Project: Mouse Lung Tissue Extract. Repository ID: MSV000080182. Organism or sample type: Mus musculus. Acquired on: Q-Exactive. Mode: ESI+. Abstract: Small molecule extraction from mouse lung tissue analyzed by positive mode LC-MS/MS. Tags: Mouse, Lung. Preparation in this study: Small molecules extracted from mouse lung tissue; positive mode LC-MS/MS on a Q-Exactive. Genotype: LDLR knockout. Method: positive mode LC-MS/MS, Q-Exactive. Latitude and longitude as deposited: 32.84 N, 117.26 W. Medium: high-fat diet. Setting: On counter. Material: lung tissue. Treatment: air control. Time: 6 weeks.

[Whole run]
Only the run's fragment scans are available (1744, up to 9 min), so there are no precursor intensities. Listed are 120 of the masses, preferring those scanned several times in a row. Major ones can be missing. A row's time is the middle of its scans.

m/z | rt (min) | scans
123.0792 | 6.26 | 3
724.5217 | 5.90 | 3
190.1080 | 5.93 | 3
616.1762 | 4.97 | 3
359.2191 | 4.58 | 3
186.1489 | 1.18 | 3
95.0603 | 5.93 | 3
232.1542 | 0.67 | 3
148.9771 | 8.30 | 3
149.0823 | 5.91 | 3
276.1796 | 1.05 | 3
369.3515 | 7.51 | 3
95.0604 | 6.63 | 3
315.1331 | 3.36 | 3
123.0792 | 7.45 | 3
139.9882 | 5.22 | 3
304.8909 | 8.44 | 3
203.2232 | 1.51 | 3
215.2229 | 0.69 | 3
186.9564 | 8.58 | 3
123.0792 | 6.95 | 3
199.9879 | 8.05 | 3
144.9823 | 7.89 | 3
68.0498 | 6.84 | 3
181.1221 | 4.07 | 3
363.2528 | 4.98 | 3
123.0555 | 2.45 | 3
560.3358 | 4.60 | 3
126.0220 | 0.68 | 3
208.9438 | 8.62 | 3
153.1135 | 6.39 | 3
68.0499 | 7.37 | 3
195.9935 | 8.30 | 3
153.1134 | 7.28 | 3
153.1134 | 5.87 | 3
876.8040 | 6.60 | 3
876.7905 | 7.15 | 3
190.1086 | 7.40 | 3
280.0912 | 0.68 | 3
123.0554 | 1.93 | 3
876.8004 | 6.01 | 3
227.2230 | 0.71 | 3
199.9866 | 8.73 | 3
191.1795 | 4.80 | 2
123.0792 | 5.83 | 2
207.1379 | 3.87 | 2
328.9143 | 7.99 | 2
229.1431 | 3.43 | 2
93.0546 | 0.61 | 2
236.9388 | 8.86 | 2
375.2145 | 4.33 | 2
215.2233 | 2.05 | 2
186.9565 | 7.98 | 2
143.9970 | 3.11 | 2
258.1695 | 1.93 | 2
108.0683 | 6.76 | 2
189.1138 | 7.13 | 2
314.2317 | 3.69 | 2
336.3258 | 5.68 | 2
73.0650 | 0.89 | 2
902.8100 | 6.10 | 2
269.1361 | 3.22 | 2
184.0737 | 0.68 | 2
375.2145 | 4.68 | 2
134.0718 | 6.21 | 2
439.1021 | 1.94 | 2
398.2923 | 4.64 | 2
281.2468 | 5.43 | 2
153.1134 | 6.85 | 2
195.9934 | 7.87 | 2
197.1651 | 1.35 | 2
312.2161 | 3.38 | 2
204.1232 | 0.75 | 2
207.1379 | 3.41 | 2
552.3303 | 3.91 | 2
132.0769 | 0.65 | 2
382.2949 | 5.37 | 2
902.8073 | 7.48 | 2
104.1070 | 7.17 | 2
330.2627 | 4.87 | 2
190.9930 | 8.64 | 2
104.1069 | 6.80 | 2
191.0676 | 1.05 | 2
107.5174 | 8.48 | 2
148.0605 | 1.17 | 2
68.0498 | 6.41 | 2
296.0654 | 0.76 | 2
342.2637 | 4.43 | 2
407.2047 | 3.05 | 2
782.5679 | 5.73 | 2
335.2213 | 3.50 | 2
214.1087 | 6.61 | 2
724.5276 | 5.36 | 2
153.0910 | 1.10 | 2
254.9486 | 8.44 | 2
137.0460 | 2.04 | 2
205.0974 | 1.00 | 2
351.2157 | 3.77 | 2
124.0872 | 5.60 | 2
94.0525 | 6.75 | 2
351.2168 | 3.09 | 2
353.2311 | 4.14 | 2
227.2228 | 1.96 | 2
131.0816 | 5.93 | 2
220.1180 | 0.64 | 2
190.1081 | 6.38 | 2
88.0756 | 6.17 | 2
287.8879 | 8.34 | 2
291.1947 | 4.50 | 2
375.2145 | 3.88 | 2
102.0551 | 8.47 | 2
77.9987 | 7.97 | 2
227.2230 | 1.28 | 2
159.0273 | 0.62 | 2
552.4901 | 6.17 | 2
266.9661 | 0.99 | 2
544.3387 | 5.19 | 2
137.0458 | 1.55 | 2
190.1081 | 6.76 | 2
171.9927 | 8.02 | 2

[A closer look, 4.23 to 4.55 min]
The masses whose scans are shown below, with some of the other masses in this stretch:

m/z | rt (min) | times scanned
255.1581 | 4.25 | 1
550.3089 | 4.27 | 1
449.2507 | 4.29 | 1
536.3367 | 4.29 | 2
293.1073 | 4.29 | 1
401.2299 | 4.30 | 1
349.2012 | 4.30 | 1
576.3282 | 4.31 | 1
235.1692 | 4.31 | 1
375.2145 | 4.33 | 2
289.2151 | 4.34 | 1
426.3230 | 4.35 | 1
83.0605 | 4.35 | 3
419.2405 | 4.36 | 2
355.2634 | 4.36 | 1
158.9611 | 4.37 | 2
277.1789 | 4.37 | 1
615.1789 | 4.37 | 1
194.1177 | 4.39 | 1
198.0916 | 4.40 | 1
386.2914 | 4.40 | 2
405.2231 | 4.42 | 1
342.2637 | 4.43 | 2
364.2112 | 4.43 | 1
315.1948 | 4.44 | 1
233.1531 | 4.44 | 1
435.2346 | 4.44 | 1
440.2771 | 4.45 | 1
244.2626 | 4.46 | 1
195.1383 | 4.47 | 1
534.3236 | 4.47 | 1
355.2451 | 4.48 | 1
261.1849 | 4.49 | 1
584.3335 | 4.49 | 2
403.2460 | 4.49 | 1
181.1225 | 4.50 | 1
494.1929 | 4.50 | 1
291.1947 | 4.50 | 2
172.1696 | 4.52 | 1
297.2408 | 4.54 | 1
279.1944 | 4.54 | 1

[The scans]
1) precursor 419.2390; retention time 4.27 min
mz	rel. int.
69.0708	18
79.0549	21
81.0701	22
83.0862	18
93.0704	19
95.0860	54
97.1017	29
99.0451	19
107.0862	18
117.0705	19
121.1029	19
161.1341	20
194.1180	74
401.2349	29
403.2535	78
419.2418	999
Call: Fragments with one fitting formula: 117.0705 C9H9+, 107.0862 C8H11+, 99.0451 C5H7O2+, 97.1017 C7H13+, 95.0860 C7H11+, 93.0704 C7H9+, 83.0862 C6H11+, 81.0701 C6H9+, 79.0549 C6H7+, 69.0708 C5H9+.

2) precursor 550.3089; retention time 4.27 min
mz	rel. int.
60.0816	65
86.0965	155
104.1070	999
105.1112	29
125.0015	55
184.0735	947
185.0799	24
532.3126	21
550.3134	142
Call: Composition C26H49NO9P+; not identified further. Confidence 0.93.
Annotated peaks:
  60.0816 C3H10N+
  86.0965 C5H12N+
  104.1070 C5H14NO+
  184.0735 C5H15NO4P+
  550.3134 precursor

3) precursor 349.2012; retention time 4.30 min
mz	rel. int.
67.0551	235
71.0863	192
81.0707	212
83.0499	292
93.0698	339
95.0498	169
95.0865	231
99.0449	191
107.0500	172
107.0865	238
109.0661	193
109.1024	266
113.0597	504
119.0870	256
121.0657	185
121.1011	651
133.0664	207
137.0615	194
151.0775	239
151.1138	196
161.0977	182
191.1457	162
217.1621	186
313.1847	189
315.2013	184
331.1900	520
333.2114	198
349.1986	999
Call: C20H29O5+; most likely C20H28O5 as [M+H]+. No structure assigned. Confidence 0.82.
Annotated peaks:
  67.0551 C5H7+
  71.0863 C5H11+
  81.0707 C6H9+
  83.0499 C5H7O+
  93.0698 C7H9+
  95.0498 C6H7O+
  95.0865 C7H11+
  99.0449 C5H7O2+
  107.0500 C7H7O+
  107.0865 C8H11+
  109.0661 C7H9O+
  109.1024 C8H13+
  113.0597 C6H9O2+
  121.0657 C8H9O+
  121.1011 C9H13+
  331.1900 C20H27O4+ (loss of H2O)
  349.1986 precursor

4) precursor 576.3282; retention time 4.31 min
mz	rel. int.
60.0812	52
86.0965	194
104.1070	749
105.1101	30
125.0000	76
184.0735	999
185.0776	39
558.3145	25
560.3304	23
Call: C28H51NO9P+; most likely C28H50NO9P as [M+H]+. No structure assigned. Confidence 0.98.
Annotated peaks:
  60.0812 C3H10N+
  86.0965 C5H12N+
  104.1070 C5H14NO+
  125.0000 C2H6O4P+
  184.0735 C5H15NO4P+

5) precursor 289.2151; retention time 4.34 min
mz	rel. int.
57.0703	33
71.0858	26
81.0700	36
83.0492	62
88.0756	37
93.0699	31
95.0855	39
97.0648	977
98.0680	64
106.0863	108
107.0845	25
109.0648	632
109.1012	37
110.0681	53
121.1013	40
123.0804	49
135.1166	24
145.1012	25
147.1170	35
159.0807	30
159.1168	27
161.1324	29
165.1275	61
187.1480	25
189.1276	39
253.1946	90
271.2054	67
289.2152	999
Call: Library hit: Testosterone; C19H28O2; [M+H]+; CC12CCC(=O)C=C1CCC1C2CCC2(C)C(O)CCC12.
Annotated peaks:
  81.0700 C6H9+
  83.0492 C5H7O+
  93.0699 C7H9+
  95.0855 C7H11+
  97.0648 C6H9O+
  107.0845 C8H11+
  109.0648 C7H9O+
  121.1013 C9H13+
  123.0804 C8H11O+
  135.1166 C10H15+
  145.1012 C11H13+
  147.1170 C11H15+
  159.1168 C12H15+
  161.1324 C12H17+
  187.1480 C14H19+
  189.1276 C13H17O+
  253.1946 C19H25+ (loss of 2 H2O)
  271.2054 C19H27O+ (loss of H2O)
  289.2152 precursor

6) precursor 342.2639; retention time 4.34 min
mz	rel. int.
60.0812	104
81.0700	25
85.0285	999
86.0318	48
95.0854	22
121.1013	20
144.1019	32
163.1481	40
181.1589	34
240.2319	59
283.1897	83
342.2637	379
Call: [M+H]+ of CAR 12:1, C19H35NO4 (rule-based lipid annotation).
Annotated peaks:
  60.0812 C3H10N+
  85.0285 C4H5O2+
  240.2319 C15H30NO+
  283.1897 C16H27O4+ (loss of C3H9N)
  342.2637 precursor

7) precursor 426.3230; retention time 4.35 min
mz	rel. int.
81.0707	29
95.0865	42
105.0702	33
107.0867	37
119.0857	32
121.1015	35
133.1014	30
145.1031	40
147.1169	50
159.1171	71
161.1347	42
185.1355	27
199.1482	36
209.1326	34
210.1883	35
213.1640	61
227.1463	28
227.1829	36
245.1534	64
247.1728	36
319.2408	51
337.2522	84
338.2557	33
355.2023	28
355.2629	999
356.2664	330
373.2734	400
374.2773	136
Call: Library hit: cholic acid; C24H40O5; [M+NH4]+; CC(CCC(=O)O)C1CCC2C3C(O)CC4CC(O)CCC4(C)C3CC(O)C12C.
Annotated peaks:
  81.0707 C6H9+
  95.0865 C7H11+
  105.0702 C8H9+
  107.0867 C8H11+
  119.0857 C9H11+
  121.1015 C9H13+
  133.1014 C10H13+
  147.1169 C11H15+
  159.1171 C12H15+
  199.1482 C15H19+
  209.1326 C16H17+
  213.1640 C16H21+
  337.2522 C24H33O+
  355.2629 C24H35O2+
  373.2734 C24H37O3+ (loss of 2 H2O + NH3)

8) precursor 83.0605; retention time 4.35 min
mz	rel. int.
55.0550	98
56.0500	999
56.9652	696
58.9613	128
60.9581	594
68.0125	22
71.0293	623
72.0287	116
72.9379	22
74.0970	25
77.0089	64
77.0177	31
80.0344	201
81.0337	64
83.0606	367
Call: Best ion formula, uncertain: C4H7N2+. A better scan would help confirm this. Much of the strong signal is not assigned to this ion.

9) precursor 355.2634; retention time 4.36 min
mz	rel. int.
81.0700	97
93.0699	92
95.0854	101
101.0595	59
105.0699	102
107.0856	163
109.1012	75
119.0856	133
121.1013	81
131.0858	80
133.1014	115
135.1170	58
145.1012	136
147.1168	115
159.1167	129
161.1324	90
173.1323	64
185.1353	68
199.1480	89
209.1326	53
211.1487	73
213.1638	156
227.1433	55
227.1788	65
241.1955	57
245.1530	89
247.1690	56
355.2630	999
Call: Composition C24H35O2+; not identified further. Confidence 1.00. Likely class: Steroids and steroid derivatives.
Annotated peaks:
  81.0700 C6H9+
  93.0699 C7H9+
  95.0854 C7H11+
  101.0595 C5H9O2+
  105.0699 C8H9+
  107.0856 C8H11+
  109.1012 C8H13+
  119.0856 C9H11+
  121.1013 C9H13+
  131.0858 C10H11+
  133.1014 C10H13+
  135.1170 C10H15+
  145.1012 C11H13+
  147.1168 C11H15+
  159.1167 C12H15+
  161.1324 C12H17+
  173.1323 C13H17+
  199.1480 C15H19+
  209.1326 C16H17+
  211.1487 C16H19+
  213.1638 C16H21+
  227.1433 C16H19O+
  227.1788 C17H23+
  241.1955 C18H25+
  245.1530 C16H21O2+
  247.1690 C16H23O2+
  355.2630 precursor

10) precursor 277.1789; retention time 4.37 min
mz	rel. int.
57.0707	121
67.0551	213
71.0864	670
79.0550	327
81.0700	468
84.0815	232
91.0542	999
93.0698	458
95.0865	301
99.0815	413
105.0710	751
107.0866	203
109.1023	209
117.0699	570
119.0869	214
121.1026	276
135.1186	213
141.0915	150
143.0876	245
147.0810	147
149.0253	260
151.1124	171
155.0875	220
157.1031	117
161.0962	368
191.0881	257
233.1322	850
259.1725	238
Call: Fragments with one fitting formula: 151.1124 C10H15O+, 117.0699 C9H9+, 109.1023 C8H13+, 107.0866 C8H11+, 105.0710 C8H9+, 99.0815 C6H11O+, 95.0865 C7H11+, 93.0698 C7H9+, 91.0542 C7H7+, 84.0815 C5H10N+, 81.0700 C6H9+, 79.0550 C6H7+, 71.0864 C5H11+, 67.0551 C5H7+, 57.0707 C4H9+. Commonly read as 91.0542 (benzyl or tropylium), 84.0815 (lysine or pipecolate immonium), though other structures fit.

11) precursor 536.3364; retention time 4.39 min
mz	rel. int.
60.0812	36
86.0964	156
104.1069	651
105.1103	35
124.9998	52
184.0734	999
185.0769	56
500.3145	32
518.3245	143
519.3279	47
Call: Tentatively the lipid LPC 18:2;O (C26H50NO8P, [M+H]+). Confidence 0.95.
Annotated peaks:
  86.0964 C5H12N+
  104.1069 C5H14NO+
  124.9998 C2H6O4P+
  184.0734 C5H15NO4P+
  518.3245 C26H49NO7P+ (loss of H2O)

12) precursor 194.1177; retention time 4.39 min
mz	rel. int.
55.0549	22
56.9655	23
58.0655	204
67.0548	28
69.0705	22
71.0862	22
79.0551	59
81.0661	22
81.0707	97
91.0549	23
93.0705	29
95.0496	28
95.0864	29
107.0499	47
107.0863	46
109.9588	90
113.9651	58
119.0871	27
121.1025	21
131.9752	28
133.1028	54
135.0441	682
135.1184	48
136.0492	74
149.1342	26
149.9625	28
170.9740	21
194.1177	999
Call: Composition C11H16NO2+; not identified further. Confidence 1.00.
Annotated peaks:
  58.0655 C3H8N+
  67.0548 C5H7+
  79.0551 C6H7+
  81.0707 C6H9+
  93.0705 C7H9+
  95.0496 C6H7O+ (loss of C5H9NO)
  95.0864 C7H11+ (loss of C4H5NO2)
  107.0499 C7H7O+ (loss of C4H9NO)
  107.0863 C8H11+ (loss of C3H5NO2)
  135.0441 C8H7O2+ (loss of C3H9N)
  194.1177 precursor

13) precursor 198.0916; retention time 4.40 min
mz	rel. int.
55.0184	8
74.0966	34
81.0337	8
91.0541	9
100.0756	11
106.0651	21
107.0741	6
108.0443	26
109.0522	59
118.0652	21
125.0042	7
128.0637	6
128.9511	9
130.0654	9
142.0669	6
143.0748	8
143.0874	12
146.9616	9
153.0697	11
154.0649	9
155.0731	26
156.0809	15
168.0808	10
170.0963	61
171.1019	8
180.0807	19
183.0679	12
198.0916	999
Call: Composition C13H12NO+; not identified further. Confidence 0.98.
Annotated peaks:
  55.0184 C3H3O+
  81.0337 C5H5O+
  91.0541 C7H7+
  106.0651 C7H8N+ (loss of C6H4O)
  108.0443 C6H6NO+ (loss of C7H6)
  109.0522 C6H7NO+•
  118.0652 C8H8N+ (loss of C5H4O)
  130.0654 C9H8N+ (loss of C4H4O)
  153.0697 C12H9+ (loss of CH3NO)
  154.0649 C11H8N+ (loss of C2H4O)
  155.0731 C11H9N+•
  156.0809 C11H10N+ (loss of C2H2O)
  168.0808 C12H10N+ (loss of CH2O)
  170.0963 C12H12N+ (loss of CO)
  180.0807 C13H10N+ (loss of H2O)
  183.0679 C12H9NO+•
  198.0916 precursor

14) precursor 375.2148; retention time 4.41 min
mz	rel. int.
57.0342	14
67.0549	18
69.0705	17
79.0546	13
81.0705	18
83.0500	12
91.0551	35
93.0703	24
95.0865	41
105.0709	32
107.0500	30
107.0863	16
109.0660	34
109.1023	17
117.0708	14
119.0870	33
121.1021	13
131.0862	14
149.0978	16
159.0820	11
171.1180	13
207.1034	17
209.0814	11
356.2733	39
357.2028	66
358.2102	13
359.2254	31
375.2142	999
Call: Best ion formula, uncertain: C22H31O5+. Confidence 0.66.
Annotated peaks:
  57.0342 C3H5O+
  67.0549 C5H7+
  69.0705 C5H9+
  79.0546 C6H7+
  81.0705 C6H9+
  83.0500 C5H7O+
  91.0551 C7H7+
  93.0703 C7H9+
  95.0865 C7H11+
  105.0709 C8H9+
  107.0500 C7H7O+
  107.0863 C8H11+
  109.0660 C7H9O+
  109.1023 C8H13+
  117.0708 C9H9+
  121.1021 C9H13+
  131.0862 C10H11+
  171.1180 C13H15+
  209.0814 C11H13O4+
  375.2142 precursor

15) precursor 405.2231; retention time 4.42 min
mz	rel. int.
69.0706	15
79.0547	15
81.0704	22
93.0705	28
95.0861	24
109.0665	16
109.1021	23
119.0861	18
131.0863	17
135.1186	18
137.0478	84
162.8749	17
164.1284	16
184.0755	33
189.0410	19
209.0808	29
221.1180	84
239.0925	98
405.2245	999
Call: Fragments with one fitting formula: 164.1284 C7H18NO3+, 131.0863 C10H11+, 119.0861 C9H11+, 109.1021 C8H13+, 95.0861 C7H11+, 93.0705 C7H9+, 81.0704 C6H9+, 79.0547 C6H7+, 69.0706 C5H9+.

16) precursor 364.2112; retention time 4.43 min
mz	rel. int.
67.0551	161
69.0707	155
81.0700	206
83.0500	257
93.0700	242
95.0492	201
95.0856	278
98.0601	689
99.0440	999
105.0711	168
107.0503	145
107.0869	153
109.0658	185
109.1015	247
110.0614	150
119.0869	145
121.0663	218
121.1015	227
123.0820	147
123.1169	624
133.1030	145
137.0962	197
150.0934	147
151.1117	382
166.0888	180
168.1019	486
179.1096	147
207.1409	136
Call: Best ion formula, uncertain: C20H30NO5+. Confidence 0.80.
Annotated peaks:
  67.0551 C5H7+
  69.0707 C5H9+
  81.0700 C6H9+
  83.0500 C5H7O+
  93.0700 C7H9+
  95.0492 C6H7O+
  95.0856 C7H11+
  98.0601 C5H8NO+
  99.0440 C5H7O2+
  105.0711 C8H9+
  107.0503 C7H7O+
  109.0658 C7H9O+
  109.1015 C8H13+
  121.1015 C9H13+
  123.1169 C9H15+
  137.0962 C9H13O+
  151.1117 C10H15O+
  168.1019 C9H14NO2+

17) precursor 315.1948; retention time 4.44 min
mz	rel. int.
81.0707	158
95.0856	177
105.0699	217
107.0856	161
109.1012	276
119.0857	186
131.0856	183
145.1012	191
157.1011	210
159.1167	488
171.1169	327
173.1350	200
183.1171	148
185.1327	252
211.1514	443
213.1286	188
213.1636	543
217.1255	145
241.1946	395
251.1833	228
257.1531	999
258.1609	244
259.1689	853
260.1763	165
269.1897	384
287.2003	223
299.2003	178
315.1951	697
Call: Composition C20H27O3+; not identified further. Confidence 1.00.
Annotated peaks:
  81.0707 C6H9+
  95.0856 C7H11+
  105.0699 C8H9+
  107.0856 C8H11+
  109.1012 C8H13+
  119.0857 C9H11+
  131.0856 C10H11+
  145.1012 C11H13+
  157.1011 C12H13+
  159.1167 C12H15+
  171.1169 C13H15+
  183.1171 C14H15+
  185.1327 C14H17+
  213.1286 C15H17O+
  213.1636 C16H21+
  241.1946 C18H25+ (loss of C2H2O3)
  257.1531 C17H21O2+ (loss of C3H6O)
  258.1609 C17H22O2+•
  259.1689 C17H23O2+ (loss of C3H4O)
  260.1763 C17H24O2+•
  269.1897 C19H25O+ (loss of CH2O2)
  287.2003 C19H27O2+ (loss of CO)
  315.1951 precursor
Ranked candidates for C20H28O4 [M+H-H2O]+:
  Gibberellin A12, C=C1CC23CC1CCC2C1(C)CCCC(C)(C(=O)O)C1C3C(=O)O, p=0.07
  CC(C)(O)c1ccc2c(c1)C(O)CC1C(C)(C(=O)O)CCCC21C, p=0.04
  something else, p=0.89

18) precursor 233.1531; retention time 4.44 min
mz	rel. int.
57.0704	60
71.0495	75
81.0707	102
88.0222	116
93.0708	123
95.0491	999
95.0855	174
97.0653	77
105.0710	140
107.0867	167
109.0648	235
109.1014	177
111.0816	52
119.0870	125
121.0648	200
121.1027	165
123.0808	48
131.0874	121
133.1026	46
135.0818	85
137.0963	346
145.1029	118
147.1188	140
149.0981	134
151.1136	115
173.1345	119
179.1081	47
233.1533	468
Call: Composition C15H21O2+; not identified further. Confidence 1.00.
Annotated peaks:
  57.0704 C4H9+
  71.0495 C4H7O+
  81.0707 C6H9+
  93.0708 C7H9+
  95.0491 C6H7O+
  95.0855 C7H11+
  97.0653 C6H9O+
  105.0710 C8H9+
  107.0867 C8H11+
  109.0648 C7H9O+
  109.1014 C8H13+
  111.0816 C7H11O+
  121.0648 C8H9O+
  123.0808 C8H11O+
  137.0963 C9H13O+ (loss of C6H8O)
  179.1081 C11H15O2+ (loss of C4H6)
  233.1533 precursor

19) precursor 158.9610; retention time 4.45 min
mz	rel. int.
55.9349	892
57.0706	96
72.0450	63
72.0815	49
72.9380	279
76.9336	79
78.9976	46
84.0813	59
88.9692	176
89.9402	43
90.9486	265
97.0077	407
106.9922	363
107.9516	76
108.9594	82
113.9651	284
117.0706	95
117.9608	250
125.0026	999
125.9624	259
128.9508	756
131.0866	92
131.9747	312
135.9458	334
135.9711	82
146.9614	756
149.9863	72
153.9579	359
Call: Likely inorganic or metal-containing ion. Confidence 0.80.

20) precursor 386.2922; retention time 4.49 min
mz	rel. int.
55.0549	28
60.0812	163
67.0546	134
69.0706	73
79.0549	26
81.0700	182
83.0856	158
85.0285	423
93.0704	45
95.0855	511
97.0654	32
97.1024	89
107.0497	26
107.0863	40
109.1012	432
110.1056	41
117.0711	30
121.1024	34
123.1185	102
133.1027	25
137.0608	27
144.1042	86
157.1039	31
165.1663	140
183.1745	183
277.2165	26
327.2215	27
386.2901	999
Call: Fragments are those of a acylcarnitine. Mass fits CAR 14:1;O, C21H39NO5, as [M+H]+.
Annotated peaks:
  55.0549 C4H7+
  60.0812 C3H10N+
  67.0546 C5H7+
  69.0706 C5H9+
  79.0549 C6H7+
  81.0700 C6H9+
  83.0856 C6H11+
  85.0285 C4H5O2+
  93.0704 C7H9+
  95.0855 C7H11+
  97.0654 C6H9O+
  97.1024 C7H13+
  107.0497 C7H7O+
  107.0863 C8H11+
  109.1012 C8H13+
  117.0711 C9H9+
  121.1024 C9H13+
  137.0608 C8H9O2+
  183.1745 C12H23O+
  277.2165 C18H29O2+
  386.2901 precursor

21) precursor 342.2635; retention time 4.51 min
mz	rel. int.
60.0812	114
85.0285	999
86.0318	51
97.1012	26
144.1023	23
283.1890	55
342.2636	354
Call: acylcarnitine; CAR 12:1; C19H35NO4; [M+H]+.
Annotated peaks:
  60.0812 C3H10N+
  85.0285 C4H5O2+
  283.1890 C16H27O4+ (loss of C3H9N)
  342.2636 precursor

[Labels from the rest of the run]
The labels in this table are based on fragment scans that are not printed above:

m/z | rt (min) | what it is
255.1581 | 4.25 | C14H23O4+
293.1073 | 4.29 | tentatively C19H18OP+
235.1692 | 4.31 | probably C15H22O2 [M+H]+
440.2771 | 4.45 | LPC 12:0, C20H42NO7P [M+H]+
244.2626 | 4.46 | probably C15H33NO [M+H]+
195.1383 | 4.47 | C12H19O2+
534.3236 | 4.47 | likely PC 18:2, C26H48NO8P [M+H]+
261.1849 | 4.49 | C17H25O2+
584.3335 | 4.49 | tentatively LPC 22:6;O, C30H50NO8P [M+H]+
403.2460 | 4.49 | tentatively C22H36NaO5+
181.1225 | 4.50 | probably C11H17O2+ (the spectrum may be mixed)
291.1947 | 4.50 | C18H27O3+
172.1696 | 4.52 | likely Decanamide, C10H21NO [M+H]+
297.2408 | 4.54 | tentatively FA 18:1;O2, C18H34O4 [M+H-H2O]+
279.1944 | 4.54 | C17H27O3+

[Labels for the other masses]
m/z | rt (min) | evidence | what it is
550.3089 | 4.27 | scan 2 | C26H49NO9P+
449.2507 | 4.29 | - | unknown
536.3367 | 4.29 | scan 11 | tentatively LPC 18:2;O, C26H50NO8P [M+H]+
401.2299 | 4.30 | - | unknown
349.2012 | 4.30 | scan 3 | probably C20H28O5 [M+H]+
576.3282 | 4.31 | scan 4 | probably C28H50NO9P [M+H]+
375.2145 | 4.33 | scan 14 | tentatively C22H31O5+
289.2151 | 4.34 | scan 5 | putatively Testosterone, C19H28O2 [M+H]+
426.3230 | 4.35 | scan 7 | putatively cholic acid, C24H40O5 [M+NH4]+
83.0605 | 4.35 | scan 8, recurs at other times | tentatively C4H7N2+ (the spectrum may be mixed) (perhaps background, or a peak's tail)
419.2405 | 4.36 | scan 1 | unknown
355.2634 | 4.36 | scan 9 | C24H35O2+
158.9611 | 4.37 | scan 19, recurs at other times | probably an inorganic or metal-containing ion (perhaps background, or a peak's tail)
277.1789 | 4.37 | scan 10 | unknown
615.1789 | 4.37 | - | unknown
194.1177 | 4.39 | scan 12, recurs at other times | C11H16NO2+ (perhaps background, or a peak's tail)
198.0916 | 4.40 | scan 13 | C13H12NO+
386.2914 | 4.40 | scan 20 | CAR 14:1;O, C21H39NO5 [M+H]+
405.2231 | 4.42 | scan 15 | unknown
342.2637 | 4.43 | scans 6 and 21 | CAR 12:1, C19H35NO4 [M+H]+
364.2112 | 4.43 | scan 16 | tentatively C20H30NO5+
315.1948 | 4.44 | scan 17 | C20H27O3+
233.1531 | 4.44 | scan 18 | C15H21O2+
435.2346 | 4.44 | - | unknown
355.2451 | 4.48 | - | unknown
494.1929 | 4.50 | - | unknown